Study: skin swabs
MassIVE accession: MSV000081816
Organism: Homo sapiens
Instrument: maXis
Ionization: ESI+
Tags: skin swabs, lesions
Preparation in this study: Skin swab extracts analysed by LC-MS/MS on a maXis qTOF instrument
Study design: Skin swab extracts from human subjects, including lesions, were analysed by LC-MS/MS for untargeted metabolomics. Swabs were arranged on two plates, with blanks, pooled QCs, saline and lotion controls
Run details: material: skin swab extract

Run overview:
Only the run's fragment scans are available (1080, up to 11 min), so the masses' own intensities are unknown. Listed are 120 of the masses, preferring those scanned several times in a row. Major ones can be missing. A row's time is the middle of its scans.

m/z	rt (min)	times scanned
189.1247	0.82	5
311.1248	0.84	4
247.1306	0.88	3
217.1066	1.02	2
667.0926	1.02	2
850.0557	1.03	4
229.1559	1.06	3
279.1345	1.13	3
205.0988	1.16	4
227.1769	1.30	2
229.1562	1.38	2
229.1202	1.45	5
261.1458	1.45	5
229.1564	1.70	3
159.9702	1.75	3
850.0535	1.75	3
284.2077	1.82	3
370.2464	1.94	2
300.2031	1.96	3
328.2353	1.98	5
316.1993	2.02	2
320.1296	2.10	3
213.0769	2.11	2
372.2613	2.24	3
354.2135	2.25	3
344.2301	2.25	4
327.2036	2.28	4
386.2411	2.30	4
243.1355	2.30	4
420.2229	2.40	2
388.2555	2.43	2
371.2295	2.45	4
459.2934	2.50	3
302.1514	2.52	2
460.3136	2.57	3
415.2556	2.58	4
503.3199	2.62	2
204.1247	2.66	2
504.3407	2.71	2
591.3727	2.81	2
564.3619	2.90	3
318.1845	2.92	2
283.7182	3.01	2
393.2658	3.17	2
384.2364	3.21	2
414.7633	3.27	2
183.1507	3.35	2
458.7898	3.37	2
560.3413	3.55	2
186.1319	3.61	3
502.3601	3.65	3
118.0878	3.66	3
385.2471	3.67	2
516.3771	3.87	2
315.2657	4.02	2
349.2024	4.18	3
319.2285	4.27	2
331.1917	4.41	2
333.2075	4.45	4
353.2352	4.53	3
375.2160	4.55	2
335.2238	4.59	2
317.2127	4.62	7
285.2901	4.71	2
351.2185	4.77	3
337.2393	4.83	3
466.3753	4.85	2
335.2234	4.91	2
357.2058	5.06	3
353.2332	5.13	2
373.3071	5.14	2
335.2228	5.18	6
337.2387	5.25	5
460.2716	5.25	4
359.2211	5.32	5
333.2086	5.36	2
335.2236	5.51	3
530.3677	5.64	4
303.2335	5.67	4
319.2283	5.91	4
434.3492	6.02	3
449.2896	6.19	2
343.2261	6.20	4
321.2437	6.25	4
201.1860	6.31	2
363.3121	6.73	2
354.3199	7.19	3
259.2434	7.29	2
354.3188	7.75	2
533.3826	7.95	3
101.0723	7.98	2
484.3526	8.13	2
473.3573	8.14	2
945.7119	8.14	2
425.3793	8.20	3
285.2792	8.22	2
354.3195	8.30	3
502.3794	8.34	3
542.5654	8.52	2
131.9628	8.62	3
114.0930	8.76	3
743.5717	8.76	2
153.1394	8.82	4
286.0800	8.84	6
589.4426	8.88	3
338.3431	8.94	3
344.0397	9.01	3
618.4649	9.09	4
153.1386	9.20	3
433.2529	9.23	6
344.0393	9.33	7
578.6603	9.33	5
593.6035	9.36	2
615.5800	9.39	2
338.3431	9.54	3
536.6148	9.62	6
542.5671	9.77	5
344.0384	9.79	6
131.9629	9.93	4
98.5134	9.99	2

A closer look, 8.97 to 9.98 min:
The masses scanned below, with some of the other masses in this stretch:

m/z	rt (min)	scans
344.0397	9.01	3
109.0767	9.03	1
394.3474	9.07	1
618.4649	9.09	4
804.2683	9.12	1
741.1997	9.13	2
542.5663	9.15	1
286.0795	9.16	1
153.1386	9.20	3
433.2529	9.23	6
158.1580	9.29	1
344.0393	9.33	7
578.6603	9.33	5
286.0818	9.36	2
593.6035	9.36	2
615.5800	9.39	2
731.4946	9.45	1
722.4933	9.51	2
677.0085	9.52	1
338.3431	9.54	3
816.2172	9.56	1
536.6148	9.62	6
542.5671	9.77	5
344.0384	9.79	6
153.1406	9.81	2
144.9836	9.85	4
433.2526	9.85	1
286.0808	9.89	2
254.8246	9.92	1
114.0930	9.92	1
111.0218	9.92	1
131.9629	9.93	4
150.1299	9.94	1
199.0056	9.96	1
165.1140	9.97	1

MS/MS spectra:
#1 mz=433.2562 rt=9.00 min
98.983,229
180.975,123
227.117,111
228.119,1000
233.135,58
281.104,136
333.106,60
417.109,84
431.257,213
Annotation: Tentatively Dexpanthenol, CC(C)(CO)C(O)C(=O)NCCCO (C9H19NO4, [2M+Na]+). This ion alone may not settle the call.
Assigned peaks:
- 228.119 C9H19NNaO4+
- 233.135 C11H21O5+

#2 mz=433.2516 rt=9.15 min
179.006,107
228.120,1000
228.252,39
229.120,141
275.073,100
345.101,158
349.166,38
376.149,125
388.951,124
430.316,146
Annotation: [2M+Na]+ of C9H19NO4, probably Dexpanthenol, CC(C)(CO)C(O)C(=O)NCCCO. This ion alone may not settle the call.
Assigned peaks:
- 275.073 C9H16NaO8+

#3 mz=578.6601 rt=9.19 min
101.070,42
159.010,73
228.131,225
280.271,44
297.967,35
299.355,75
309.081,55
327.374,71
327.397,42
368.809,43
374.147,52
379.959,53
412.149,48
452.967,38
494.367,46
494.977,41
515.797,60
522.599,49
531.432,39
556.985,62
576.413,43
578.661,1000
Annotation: Tentative composition C40H84N+. A better scan would help confirm this.

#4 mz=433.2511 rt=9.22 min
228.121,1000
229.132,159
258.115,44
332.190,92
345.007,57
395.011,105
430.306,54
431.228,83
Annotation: Tentatively Dexpanthenol, CC(C)(CO)C(O)C(=O)NCCCO (C9H19NO4, [2M+Na]+). This ion alone may not settle the call.

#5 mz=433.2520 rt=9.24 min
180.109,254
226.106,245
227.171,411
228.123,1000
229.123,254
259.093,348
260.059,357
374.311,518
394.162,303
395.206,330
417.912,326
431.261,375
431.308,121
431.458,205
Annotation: [2M+Na]+ of C9H19NO4; a weak lead is Dexpanthenol, CC(C)(CO)C(O)C(=O)NCCCO or something close to it. This ion alone may not settle the call.
Assigned peaks:
- 227.171 C10H24N2NaO2+
- 229.123 C15H17O2+
- 259.093 C8H16N2NaO6+

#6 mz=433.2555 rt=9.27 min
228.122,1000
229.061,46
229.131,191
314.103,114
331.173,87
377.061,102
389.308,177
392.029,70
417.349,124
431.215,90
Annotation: Tentatively Dexpanthenol, CC(C)(CO)C(O)C(=O)NCCCO (C9H19NO4, [2M+Na]+). This ion alone may not settle the call.

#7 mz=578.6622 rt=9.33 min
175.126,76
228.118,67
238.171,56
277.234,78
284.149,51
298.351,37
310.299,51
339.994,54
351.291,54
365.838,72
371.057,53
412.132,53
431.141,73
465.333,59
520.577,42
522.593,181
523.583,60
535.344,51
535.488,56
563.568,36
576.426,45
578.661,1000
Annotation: Tentative composition C40H84N+. A better scan would help confirm this.

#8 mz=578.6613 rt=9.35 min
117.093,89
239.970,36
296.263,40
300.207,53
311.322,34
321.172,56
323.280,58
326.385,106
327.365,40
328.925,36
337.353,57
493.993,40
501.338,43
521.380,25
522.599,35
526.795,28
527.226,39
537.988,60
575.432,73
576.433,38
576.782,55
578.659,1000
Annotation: Tentative composition C40H84N+. A better scan would help confirm this.

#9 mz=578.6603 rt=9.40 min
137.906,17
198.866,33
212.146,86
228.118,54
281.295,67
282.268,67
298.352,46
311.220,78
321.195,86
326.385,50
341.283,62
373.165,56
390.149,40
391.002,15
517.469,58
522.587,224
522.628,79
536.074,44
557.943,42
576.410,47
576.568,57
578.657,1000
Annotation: Tentative composition C40H84N+. A better scan would help confirm this.

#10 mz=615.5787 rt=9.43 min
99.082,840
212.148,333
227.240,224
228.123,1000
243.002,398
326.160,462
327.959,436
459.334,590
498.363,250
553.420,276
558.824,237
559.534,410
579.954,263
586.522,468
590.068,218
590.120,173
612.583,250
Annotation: Composition C38H76N2NaO2+; not identified further. This ion alone may not settle the call.

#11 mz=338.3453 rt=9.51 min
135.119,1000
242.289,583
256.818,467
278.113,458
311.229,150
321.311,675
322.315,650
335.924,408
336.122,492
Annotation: Tentative composition C22H44NO+. A better scan would help confirm this.

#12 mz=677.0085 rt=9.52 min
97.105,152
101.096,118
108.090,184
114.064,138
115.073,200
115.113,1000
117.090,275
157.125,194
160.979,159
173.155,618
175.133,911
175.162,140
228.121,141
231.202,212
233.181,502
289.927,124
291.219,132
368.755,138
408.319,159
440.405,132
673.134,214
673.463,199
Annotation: Fragments with one fitting formula: 173.155 C10H21O2+, 114.064 C4H8N3O+. Formula: undetermined. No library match.

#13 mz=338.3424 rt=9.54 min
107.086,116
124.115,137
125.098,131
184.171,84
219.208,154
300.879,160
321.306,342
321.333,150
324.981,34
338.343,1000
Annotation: Tentative composition C22H44NO+. A better scan would help confirm this.

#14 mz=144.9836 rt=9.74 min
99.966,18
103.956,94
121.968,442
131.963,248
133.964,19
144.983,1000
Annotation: Tentative composition C5H2N2NaS+.

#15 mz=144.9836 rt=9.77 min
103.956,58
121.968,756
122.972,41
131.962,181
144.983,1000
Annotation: Tentative composition C5H2N2NaS+. A better scan would help confirm this.

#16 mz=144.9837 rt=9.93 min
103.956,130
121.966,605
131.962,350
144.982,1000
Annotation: Reads as chromium adduct ion (CrC2H7NO3+).

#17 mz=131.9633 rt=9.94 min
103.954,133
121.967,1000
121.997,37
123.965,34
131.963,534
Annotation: Reads as inorganic or metal-containing ion.

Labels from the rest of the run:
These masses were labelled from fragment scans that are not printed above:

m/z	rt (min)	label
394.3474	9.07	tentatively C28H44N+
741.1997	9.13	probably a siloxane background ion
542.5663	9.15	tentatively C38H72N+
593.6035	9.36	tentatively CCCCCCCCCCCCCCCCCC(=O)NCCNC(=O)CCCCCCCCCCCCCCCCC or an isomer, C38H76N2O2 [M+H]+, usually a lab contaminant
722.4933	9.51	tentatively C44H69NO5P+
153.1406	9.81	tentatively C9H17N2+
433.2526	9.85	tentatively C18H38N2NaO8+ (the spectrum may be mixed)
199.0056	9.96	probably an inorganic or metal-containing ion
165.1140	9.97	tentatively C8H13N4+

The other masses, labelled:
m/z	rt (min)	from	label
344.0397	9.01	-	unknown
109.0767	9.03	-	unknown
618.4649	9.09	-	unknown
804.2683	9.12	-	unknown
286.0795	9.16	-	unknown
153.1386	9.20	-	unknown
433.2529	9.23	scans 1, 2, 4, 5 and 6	likely Dexpanthenol, C9H19NO4 [2M+Na]+
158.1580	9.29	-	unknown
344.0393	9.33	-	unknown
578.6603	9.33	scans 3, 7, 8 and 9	tentatively C40H84N+
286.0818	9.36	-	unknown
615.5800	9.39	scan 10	probably C38H76N2NaO2+
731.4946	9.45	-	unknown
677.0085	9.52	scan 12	unknown
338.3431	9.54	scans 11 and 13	tentatively C22H44NO+
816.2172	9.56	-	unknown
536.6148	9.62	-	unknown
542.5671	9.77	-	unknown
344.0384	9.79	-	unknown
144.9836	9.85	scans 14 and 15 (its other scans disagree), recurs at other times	tentatively C5H2N2NaS+ (perhaps background, or a peak's tail)
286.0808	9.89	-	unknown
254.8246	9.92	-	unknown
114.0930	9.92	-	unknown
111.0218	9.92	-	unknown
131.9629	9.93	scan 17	probably an inorganic or metal-containing ion
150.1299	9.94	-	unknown